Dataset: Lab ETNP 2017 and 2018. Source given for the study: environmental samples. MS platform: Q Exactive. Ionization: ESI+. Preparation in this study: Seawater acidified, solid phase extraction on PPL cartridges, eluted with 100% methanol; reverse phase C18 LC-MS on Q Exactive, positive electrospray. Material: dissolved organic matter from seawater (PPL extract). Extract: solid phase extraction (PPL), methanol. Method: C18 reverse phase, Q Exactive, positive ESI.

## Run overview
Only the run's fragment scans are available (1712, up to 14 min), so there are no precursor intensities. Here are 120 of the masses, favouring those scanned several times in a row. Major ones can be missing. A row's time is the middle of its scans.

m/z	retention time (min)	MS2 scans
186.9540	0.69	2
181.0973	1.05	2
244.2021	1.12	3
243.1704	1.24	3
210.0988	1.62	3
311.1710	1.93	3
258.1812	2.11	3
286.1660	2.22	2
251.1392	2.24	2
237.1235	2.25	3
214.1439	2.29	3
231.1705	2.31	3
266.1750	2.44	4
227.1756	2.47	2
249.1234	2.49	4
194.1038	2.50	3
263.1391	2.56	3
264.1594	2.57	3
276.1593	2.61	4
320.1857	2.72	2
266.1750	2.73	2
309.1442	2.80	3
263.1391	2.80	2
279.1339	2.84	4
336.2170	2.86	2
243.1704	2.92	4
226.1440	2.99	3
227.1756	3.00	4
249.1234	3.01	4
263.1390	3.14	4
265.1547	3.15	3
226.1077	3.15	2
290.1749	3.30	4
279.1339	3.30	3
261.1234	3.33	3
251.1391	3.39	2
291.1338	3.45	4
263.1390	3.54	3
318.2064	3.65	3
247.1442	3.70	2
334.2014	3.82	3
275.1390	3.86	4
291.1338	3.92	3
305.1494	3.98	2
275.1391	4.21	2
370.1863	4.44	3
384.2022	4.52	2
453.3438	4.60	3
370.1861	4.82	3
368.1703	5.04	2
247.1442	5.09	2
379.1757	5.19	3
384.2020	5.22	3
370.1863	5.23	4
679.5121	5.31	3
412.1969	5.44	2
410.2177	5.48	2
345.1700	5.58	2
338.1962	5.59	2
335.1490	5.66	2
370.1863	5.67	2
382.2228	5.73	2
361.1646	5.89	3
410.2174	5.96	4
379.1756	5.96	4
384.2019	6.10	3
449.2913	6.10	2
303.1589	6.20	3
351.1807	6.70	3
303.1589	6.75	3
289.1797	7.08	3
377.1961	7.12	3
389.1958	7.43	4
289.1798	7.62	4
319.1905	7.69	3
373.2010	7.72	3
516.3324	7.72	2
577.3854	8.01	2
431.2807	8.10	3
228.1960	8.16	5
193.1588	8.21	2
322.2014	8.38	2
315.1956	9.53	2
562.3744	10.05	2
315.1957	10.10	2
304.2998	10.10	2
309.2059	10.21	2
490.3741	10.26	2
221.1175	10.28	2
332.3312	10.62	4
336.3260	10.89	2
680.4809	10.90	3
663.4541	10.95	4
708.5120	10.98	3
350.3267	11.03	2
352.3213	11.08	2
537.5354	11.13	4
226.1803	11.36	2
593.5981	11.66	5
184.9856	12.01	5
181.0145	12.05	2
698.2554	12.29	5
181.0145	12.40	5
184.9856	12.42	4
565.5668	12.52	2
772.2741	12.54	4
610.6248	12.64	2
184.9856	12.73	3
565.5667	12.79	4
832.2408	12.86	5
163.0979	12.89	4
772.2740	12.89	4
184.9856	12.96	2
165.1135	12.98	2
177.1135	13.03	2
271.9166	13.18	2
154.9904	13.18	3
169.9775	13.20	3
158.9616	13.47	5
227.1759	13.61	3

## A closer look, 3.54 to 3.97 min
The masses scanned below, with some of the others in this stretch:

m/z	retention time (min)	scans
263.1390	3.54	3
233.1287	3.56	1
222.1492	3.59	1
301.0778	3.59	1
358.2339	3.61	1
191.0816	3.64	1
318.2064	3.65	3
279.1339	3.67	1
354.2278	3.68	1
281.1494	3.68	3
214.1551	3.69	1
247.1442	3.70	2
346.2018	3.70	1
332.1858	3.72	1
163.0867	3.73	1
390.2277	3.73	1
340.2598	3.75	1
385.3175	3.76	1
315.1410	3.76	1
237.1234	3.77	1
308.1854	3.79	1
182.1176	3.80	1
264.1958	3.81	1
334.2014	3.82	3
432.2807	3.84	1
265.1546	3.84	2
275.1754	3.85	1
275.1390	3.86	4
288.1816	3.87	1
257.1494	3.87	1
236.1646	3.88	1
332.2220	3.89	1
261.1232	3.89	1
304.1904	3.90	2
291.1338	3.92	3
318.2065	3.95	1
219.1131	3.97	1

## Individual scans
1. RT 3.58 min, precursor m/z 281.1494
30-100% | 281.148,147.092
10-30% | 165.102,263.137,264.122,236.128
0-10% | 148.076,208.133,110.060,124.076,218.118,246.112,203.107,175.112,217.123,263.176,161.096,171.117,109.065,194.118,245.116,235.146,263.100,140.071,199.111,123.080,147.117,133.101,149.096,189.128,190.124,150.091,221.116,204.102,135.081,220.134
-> Best ion formula, uncertain: C14H21N2O4+.
Fragment ions:
- m/z 109.065 C7H9O+ (loss of C7H12N2O3)
- m/z 110.060 C6H8NO+ (loss of C8H13NO3)
- m/z 123.080 C8H11O+ (loss of C6H10N2O3)
- m/z 124.076 C7H10NO+ (loss of C7H11NO3)
- m/z 133.101 C10H13+ (loss of C4H8N2O4)
- m/z 140.071 C7H10NO2+ (loss of C7H11NO2)
- m/z 147.092 C9H11N2+ (loss of C5H10O4)
- m/z 147.117 C11H15+ (loss of C3H6N2O4)
- m/z 148.076 C9H10NO+ (loss of C5H11NO3)
- m/z 150.091 C9H12NO+ (loss of C5H9NO3)
- m/z 161.096 C11H13O+ (loss of C3H8N2O3)
- m/z 165.102 C9H13N2O+ (loss of C5H8O3)
- m/z 171.117 C13H15+ (loss of CH6N2O4)
- m/z 175.112 C12H15O+ (loss of C2H6N2O3)
- m/z 189.128 C13H17O+ (loss of CH4N2O3)
- m/z 194.118 C11H16NO2+ (loss of C3H5NO2)
- m/z 203.107 C13H15O2+ (loss of CH6N2O2)
- m/z 204.102 C12H14NO2+ (loss of C2H7NO2)
- m/z 208.133 C12H18NO2+ (loss of C2H3NO2)
- m/z 218.118 C13H16NO2+ (loss of CH5NO2)
- m/z 236.128 C13H18NO3+ (loss of CH3NO)
- m/z 246.112 C14H16NO3+ (loss of H2O + NH3)
- m/z 264.122 C14H18NO4+ (loss of NH3)
- m/z 281.148 C14H21N2O4+ (precursor)

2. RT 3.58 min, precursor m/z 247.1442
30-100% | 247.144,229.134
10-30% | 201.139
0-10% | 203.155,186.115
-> Composition C14H19N2O2+; not identified further.
Fragment ions:
- m/z 201.139 C13H17N2+ (loss of CH2O2)
- m/z 203.155 C13H19N2+ (loss of CO2)
- m/z 229.134 C14H17N2O+ (loss of H2O)
- m/z 247.144 C14H19N2O2+ (precursor)

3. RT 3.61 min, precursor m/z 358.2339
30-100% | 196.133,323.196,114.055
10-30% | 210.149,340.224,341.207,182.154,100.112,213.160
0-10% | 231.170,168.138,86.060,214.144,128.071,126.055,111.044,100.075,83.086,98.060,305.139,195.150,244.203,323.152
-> Ion C17H32N3O5+, likely [M+H]+ of C17H31N3O5; structure open.
Fragment ions:
- m/z 86.060 C4H8NO+
- m/z 100.075 C5H10NO+
- m/z 100.112 C6H14N+
- m/z 111.044 C6H7O2+
- m/z 114.055 C5H8NO2+
- m/z 126.055 C6H8NO2+
- m/z 128.071 C6H10NO2+
- m/z 168.138 C10H18NO+ (loss of C7H14N2O4)
- m/z 182.154 C11H20NO+ (loss of C6H12N2O4)
- m/z 196.133 C11H18NO2+ (loss of C6H14N2O3)
- m/z 210.149 C12H20NO2+ (loss of C5H12N2O3)
- m/z 213.160 C11H21N2O2+ (loss of C6H11NO3)
- m/z 214.144 C11H20NO3+ (loss of C6H12N2O2)
- m/z 231.170 C11H23N2O3+ (loss of C6H9NO2)
- m/z 323.196 C17H27N2O4+ (loss of H2O + NH3)
- m/z 340.224 C17H30N3O4+ (loss of H2O)
- m/z 341.207 C17H29N2O5+ (loss of NH3)

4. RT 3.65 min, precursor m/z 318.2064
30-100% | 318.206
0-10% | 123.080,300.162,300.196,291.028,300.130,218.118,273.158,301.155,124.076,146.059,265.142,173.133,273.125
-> Best ion formula, uncertain: C19H28NO3+. This scan alone may not settle the call.

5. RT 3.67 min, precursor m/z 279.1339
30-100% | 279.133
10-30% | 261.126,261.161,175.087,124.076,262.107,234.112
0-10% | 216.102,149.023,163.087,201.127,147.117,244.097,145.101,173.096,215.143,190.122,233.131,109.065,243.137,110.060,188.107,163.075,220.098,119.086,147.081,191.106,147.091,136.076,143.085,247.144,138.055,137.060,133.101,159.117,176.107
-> Best ion formula, uncertain: C14H19N2O4+. This scan alone may not settle the call.
Fragment ions:
- m/z 109.065 C7H9O+ (loss of C7H10N2O3)
- m/z 110.060 C6H8NO+ (loss of C8H11NO3)
- m/z 119.086 C9H11+ (loss of C5H8N2O4)
- m/z 124.076 C7H10NO+ (loss of C7H9NO3)
- m/z 133.101 C10H13+ (loss of C4H6N2O4)
- m/z 136.076 C8H10NO+ (loss of C6H9NO3)
- m/z 137.060 C8H9O2+ (loss of C6H10N2O2)
- m/z 138.055 C7H8NO2+ (loss of C7H11NO2)
- m/z 143.085 C11H11+ (loss of C3H8N2O4)
- m/z 145.101 C11H13+ (loss of C3H6N2O4)
- m/z 147.081 C10H11O+ (loss of C4H8N2O3)
- m/z 147.091 C9H11N2+ (loss of C5H8O4)
- m/z 147.117 C11H15+ (loss of C3H4N2O4)
- m/z 149.023 C8H5O3+ (loss of C6H14N2O)
- m/z 159.117 C12H15+ (loss of C2H4N2O4)
- m/z 163.075 C10H11O2+ (loss of C4H8N2O2)
- m/z 163.087 C9H11N2O+ (loss of C5H8O3)
- m/z 173.096 C12H13O+ (loss of C2H6N2O3)
- m/z 175.087 C10H11N2O+ (loss of C4H8O3)
- m/z 176.107 C11H14NO+ (loss of C3H5NO3)
- m/z 188.107 C12H14NO+ (loss of C2H5NO3)
- m/z 190.122 C12H16NO+ (loss of C2H3NO3)
- m/z 216.102 C13H14NO2+ (loss of CH5NO2)
- m/z 220.098 C12H14NO3+ (loss of C2H5NO)
- m/z 234.112 C13H16NO3+ (loss of CH3NO)
- m/z 244.097 C14H14NO3+ (loss of H2O + NH3)
- m/z 262.107 C14H16NO4+ (loss of NH3)
- m/z 279.133 C14H19N2O4+ (precursor)

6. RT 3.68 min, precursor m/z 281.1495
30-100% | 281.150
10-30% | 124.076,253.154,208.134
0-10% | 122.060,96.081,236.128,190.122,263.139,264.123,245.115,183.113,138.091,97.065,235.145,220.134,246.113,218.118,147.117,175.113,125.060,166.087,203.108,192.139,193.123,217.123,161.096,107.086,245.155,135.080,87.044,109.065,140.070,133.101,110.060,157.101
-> Composition C14H21N2O4+; not identified further.
Fragment ions:
- m/z 87.044 C4H7O2+ (loss of C10H14N2O2)
- m/z 96.081 C6H10N+ (loss of C8H11NO4)
- m/z 97.065 C6H9O+ (loss of C8H12N2O3)
- m/z 107.086 C8H11+ (loss of C6H10N2O4)
- m/z 109.065 C7H9O+ (loss of C7H12N2O3)
- m/z 122.060 C7H8NO+ (loss of C7H13NO3)
- m/z 124.076 C7H10NO+ (loss of C7H11NO3)
- m/z 125.060 C7H9O2+ (loss of C7H12N2O2)
- m/z 133.101 C10H13+ (loss of C4H8N2O4)
- m/z 135.080 C9H11O+ (loss of C5H10N2O3)
- m/z 138.091 C8H12NO+ (loss of C6H9NO3)
- m/z 140.070 C7H10NO2+ (loss of C7H11NO2)
- m/z 147.117 C11H15+ (loss of C3H6N2O4)
- m/z 161.096 C11H13O+ (loss of C3H8N2O3)
- m/z 166.087 C9H12NO2+ (loss of C5H9NO2)
- m/z 175.113 C12H15O+ (loss of C2H6N2O3)
- m/z 183.113 C9H15N2O2+ (loss of C5H6O2)
- m/z 190.122 C12H16NO+ (loss of C2H5NO3)
- m/z 193.123 C12H17O2+ (loss of C2H4N2O2)
- m/z 203.108 C13H15O2+ (loss of CH6N2O2)
- m/z 208.134 C12H18NO2+ (loss of C2H3NO2)
- m/z 218.118 C13H16NO2+ (loss of CH5NO2)
- m/z 220.134 C13H18NO2+ (loss of CH3NO2)
- m/z 235.145 C13H19N2O2+ (loss of CH2O2)
- m/z 236.128 C13H18NO3+ (loss of CH3NO)
- m/z 246.113 C14H16NO3+ (loss of H2O + NH3)
- m/z 253.154 C13H21N2O3+ (loss of CO)
- m/z 263.139 C14H19N2O3+ (loss of H2O)
- m/z 264.123 C14H18NO4+ (loss of NH3)
- m/z 281.150 C14H21N2O4+ (precursor)

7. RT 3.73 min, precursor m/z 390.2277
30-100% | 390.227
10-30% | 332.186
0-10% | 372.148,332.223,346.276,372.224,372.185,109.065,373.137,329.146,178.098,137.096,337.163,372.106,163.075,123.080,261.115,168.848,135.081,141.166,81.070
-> Best ion formula, uncertain: C22H32NO5+. This scan alone may not settle the call.
Fragment ions:
- m/z 109.065 C7H9O+
- m/z 332.186 C19H26NO4+ (loss of C3H6O)
- m/z 332.223 C20H30NO3+ (loss of C2H2O2)
- m/z 390.227 C22H32NO5+ (precursor)

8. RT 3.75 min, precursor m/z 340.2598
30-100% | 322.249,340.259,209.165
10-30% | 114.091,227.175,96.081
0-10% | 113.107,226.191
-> Composition C18H34N3O3+; not identified further. Likely class: Lactams.
Fragment ions:
- m/z 96.081 C6H10N+
- m/z 113.107 C6H13N2+
- m/z 114.091 C6H12NO+
- m/z 209.165 C12H21N2O+ (loss of C6H13NO2)
- m/z 226.191 C12H24N3O+ (loss of C6H10O2)
- m/z 227.175 C12H23N2O2+ (loss of C6H11NO)
- m/z 322.249 C18H32N3O2+ (loss of H2O)
- m/z 340.259 C18H34N3O3+ (precursor)

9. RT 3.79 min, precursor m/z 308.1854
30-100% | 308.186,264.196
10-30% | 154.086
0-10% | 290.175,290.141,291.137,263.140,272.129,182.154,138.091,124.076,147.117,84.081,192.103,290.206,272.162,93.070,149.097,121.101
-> Best ion formula, uncertain: C17H26NO4+.
Fragment ions:
- m/z 84.081 C5H10N+
- m/z 124.076 C7H10NO+ (loss of C10H16O3)
- m/z 138.091 C8H12NO+ (loss of C9H14O3)
- m/z 147.117 C11H15+ (loss of C6H11NO4)
- m/z 154.086 C8H12NO2+ (loss of C9H14O2)
- m/z 182.154 C11H20NO+ (loss of C6H6O3)
- m/z 264.196 C16H26NO2+ (loss of CO2)
- m/z 290.175 C17H24NO3+ (loss of H2O)
- m/z 308.186 C17H26NO4+ (precursor)

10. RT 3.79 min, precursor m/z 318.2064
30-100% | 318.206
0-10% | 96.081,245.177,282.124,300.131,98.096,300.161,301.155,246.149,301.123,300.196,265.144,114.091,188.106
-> Composition C19H28NO3+; not identified further.
Fragment ions:
- m/z 96.081 C6H10N+
- m/z 98.096 C6H12N+
- m/z 114.091 C6H12NO+
- m/z 245.177 C16H23NO+•
- m/z 246.149 C15H20NO2+ (loss of C4H8O)
- m/z 300.196 C19H26NO2+ (loss of H2O)
- m/z 318.206 C19H28NO3+ (precursor)

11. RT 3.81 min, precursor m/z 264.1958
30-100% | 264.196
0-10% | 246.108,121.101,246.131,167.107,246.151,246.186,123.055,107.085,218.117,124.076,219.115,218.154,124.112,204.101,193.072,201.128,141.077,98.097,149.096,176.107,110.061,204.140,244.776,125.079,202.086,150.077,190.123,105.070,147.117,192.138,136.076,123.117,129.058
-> Best ion formula, uncertain: C16H26NO2+.
Fragment ions:
- m/z 98.097 C6H12N+ (loss of C10H14O2)
- m/z 105.070 C8H9+ (loss of C8H17NO2)
- m/z 107.085 C8H11+ (loss of C8H15NO2)
- m/z 110.061 C6H8NO+ (loss of C10H18O)
- m/z 121.101 C9H13+ (loss of C7H13NO2)
- m/z 123.117 C9H15+ (loss of C7H11NO2)
- m/z 124.076 C7H10NO+ (loss of C9H16O)
- m/z 124.112 C8H14N+ (loss of C8H12O2)
- m/z 136.076 C8H10NO+ (loss of C8H16O)
- m/z 147.117 C11H15+ (loss of C5H11NO2)
- m/z 149.096 C10H13O+ (loss of C6H13NO)
- m/z 167.107 C10H15O2+ (loss of C6H11N)
- m/z 176.107 C11H14NO+ (loss of C5H12O)
- m/z 190.123 C12H16NO+ (loss of C4H10O)
- m/z 192.138 C12H18NO+ (loss of C4H8O)
- m/z 201.128 C14H17O+
- m/z 218.154 C14H20NO+ (loss of C2H6O)
- m/z 246.186 C16H24NO+ (loss of H2O)
- m/z 264.196 C16H26NO2+ (precursor)

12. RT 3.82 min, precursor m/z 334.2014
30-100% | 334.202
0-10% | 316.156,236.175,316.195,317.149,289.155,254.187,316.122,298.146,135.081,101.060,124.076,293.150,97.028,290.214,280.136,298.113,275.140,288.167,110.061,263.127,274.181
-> Best ion formula, uncertain: C19H28NO4+.

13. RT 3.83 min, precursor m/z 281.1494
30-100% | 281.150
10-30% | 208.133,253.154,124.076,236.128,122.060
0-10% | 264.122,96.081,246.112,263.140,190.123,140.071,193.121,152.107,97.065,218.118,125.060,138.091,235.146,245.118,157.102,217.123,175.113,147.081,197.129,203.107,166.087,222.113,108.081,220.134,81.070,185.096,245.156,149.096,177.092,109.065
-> Composition C14H21N2O4+; not identified further.
Fragment ions:
- m/z 81.070 C6H9+
- m/z 96.081 C6H10N+ (loss of C8H11NO4)
- m/z 97.065 C6H9O+ (loss of C8H12N2O3)
- m/z 108.081 C7H10N+ (loss of C7H11NO4)
- m/z 109.065 C7H9O+ (loss of C7H12N2O3)
- m/z 122.060 C7H8NO+ (loss of C7H13NO3)
- m/z 124.076 C7H10NO+ (loss of C7H11NO3)
- m/z 125.060 C7H9O2+ (loss of C7H12N2O2)
- m/z 138.091 C8H12NO+ (loss of C6H9NO3)
- m/z 140.071 C7H10NO2+ (loss of C7H11NO2)
- m/z 147.081 C10H11O+ (loss of C4H10N2O3)
- m/z 149.096 C10H13O+ (loss of C4H8N2O3)
- m/z 152.107 C9H14NO+ (loss of C5H7NO3)
- m/z 157.102 C12H13+ (loss of C2H8N2O4)
- m/z 166.087 C9H12NO2+ (loss of C5H9NO2)
- m/z 175.113 C12H15O+ (loss of C2H6N2O3)
- m/z 177.092 C11H13O2+ (loss of C3H8N2O2)
- m/z 185.096 C13H13O+
- m/z 190.123 C12H16NO+ (loss of C2H5NO3)
- m/z 197.129 C10H17N2O2+ (loss of C4H4O2)
- m/z 203.107 C13H15O2+ (loss of CH6N2O2)
- m/z 208.133 C12H18NO2+ (loss of C2H3NO2)
- m/z 218.118 C13H16NO2+ (loss of CH5NO2)
- m/z 220.134 C13H18NO2+ (loss of CH3NO2)
- m/z 222.113 C12H16NO3+ (loss of C2H5NO)
- m/z 236.128 C13H18NO3+ (loss of CH3NO)
- m/z 246.112 C14H16NO3+ (loss of H2O + NH3)
- m/z 253.154 C13H21N2O3+ (loss of CO)
- m/z 263.140 C14H19N2O3+ (loss of H2O)
- m/z 264.122 C14H18NO4+ (loss of NH3)
- m/z 281.150 C14H21N2O4+ (precursor)

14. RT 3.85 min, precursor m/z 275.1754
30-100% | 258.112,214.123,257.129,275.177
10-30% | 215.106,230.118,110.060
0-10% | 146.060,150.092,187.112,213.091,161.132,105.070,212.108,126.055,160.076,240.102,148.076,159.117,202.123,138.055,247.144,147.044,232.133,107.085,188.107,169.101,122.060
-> Likely calcium adduct ion: CaC10H27N4O2+.

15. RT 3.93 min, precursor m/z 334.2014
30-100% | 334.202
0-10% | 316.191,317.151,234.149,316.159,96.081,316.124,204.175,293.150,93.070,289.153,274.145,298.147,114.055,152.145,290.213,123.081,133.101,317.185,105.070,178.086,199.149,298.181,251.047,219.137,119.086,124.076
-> Ion C19H28NO4+, likely [M+H]+ of C19H27NO4; structure open.
Fragment ions:
- m/z 93.070 C7H9+
- m/z 96.081 C6H10N+
- m/z 105.070 C8H9+
- m/z 114.055 C5H8NO2+
- m/z 119.086 C9H11+
- m/z 123.081 C8H11O+
- m/z 124.076 C7H10NO+
- m/z 133.101 C10H13+
- m/z 178.086 C10H12NO2+ (loss of C9H16O2)
- m/z 199.149 C15H19+ (loss of C4H9NO4)
- m/z 204.175 C14H22N+ (loss of C5H6O4)
- m/z 219.137 C14H19O2+ (loss of C5H9NO2)
- m/z 234.149 C14H20NO2+ (loss of C5H8O2)
- m/z 298.181 C19H24NO2+ (loss of 2 H2O)
- m/z 316.191 C19H26NO3+ (loss of H2O)
- m/z 334.202 C19H28NO4+ (precursor)
Ranked candidates for C19H27NO4 [M+H]+:
- Drotebanol, COc1ccc2c(c1OC)C13CCN(C)C(C2)C1(O)CCC(O)C3: 50%
- Methiosetin, CC(O)C1C(=O)C(=C(O)C2C(C)C=CC3CCCCC32)C(=O)N1C: 3%
- none of these: 47%

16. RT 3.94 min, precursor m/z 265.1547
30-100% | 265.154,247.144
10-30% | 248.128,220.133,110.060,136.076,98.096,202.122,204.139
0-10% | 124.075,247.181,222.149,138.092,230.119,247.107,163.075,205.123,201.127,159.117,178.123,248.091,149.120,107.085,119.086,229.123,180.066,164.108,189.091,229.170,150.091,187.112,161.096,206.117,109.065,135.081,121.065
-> Composition C14H21N2O3+; not identified further.
Fragment ions:
- m/z 98.096 C6H12N+ (loss of C8H9NO3)
- m/z 107.085 C8H11+ (loss of C6H10N2O3)
- m/z 109.065 C7H9O+ (loss of C7H12N2O2)
- m/z 110.060 C6H8NO+ (loss of C8H13NO2)
- m/z 119.086 C9H11+ (loss of C5H10N2O3)
- m/z 121.065 C8H9O+ (loss of C6H12N2O2)
- m/z 124.075 C7H10NO+ (loss of C7H11NO2)
- m/z 135.081 C9H11O+ (loss of C5H10N2O2)
- m/z 136.076 C8H10NO+ (loss of C6H11NO2)
- m/z 138.092 C8H12NO+ (loss of C6H9NO2)
- m/z 149.120 C10H15N+•
- m/z 150.091 C9H12NO+ (loss of C5H9NO2)
- m/z 159.117 C12H15+ (loss of C2H6N2O3)
- m/z 161.096 C11H13O+ (loss of C3H8N2O2)
- m/z 163.075 C10H11O2+ (loss of C4H10N2O)
- m/z 164.108 C10H14NO+ (loss of C4H7NO2)
- m/z 178.123 C11H16NO+ (loss of C3H5NO2)
- m/z 180.066 C9H10NO3+ (loss of C5H11N)
- m/z 187.112 C13H15O+ (loss of CH6N2O2)
- m/z 189.091 C12H13O2+ (loss of C2H8N2O)
- m/z 202.122 C13H16NO+ (loss of CH5NO2)
- m/z 204.139 C13H18NO+ (loss of CH3NO2)
- m/z 205.123 C13H17O2+ (loss of CH4N2O)
- m/z 206.117 C12H16NO2+ (loss of C2H5NO)
- m/z 220.133 C13H18NO2+ (loss of CH3NO)
- m/z 222.149 C13H20NO2+ (loss of HNCO)
- m/z 230.119 C14H16NO2+ (loss of H2O + NH3)
- m/z 247.144 C14H19N2O2+ (loss of H2O)
- m/z 248.128 C14H18NO3+ (loss of NH3)
- m/z 265.154 C14H21N2O3+ (precursor)

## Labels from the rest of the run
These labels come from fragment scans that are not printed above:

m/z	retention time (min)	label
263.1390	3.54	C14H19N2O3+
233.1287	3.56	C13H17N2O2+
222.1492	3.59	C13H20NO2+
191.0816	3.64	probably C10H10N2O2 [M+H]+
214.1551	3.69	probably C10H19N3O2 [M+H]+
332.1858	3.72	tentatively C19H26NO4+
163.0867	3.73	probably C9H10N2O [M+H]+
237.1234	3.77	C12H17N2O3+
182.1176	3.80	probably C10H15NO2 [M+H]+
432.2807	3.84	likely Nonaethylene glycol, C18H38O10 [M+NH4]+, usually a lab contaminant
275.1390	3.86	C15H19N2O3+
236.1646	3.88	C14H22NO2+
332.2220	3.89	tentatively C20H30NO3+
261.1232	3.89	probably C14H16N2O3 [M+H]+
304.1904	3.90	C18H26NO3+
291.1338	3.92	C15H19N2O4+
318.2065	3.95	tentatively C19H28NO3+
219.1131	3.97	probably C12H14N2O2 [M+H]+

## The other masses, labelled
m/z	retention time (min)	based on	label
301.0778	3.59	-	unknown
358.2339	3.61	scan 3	probably C17H31N3O5 [M+H]+
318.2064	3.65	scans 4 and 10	tentatively C19H28NO3+
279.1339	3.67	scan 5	tentatively C14H19N2O4+
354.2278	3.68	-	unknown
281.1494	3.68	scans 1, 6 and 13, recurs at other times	tentatively C14H21N2O4+ (perhaps background, or a peak's tail)
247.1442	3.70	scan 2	C14H19N2O2+
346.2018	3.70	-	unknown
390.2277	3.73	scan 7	tentatively C22H32NO5+
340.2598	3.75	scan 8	C18H34N3O3+
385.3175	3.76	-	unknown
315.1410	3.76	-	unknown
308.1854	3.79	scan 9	tentatively C17H26NO4+
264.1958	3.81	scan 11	tentatively C16H26NO2+
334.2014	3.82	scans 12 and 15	probably C19H27NO4 [M+H]+
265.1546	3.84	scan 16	C14H21N2O3+
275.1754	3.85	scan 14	probably a calcium adduct ion
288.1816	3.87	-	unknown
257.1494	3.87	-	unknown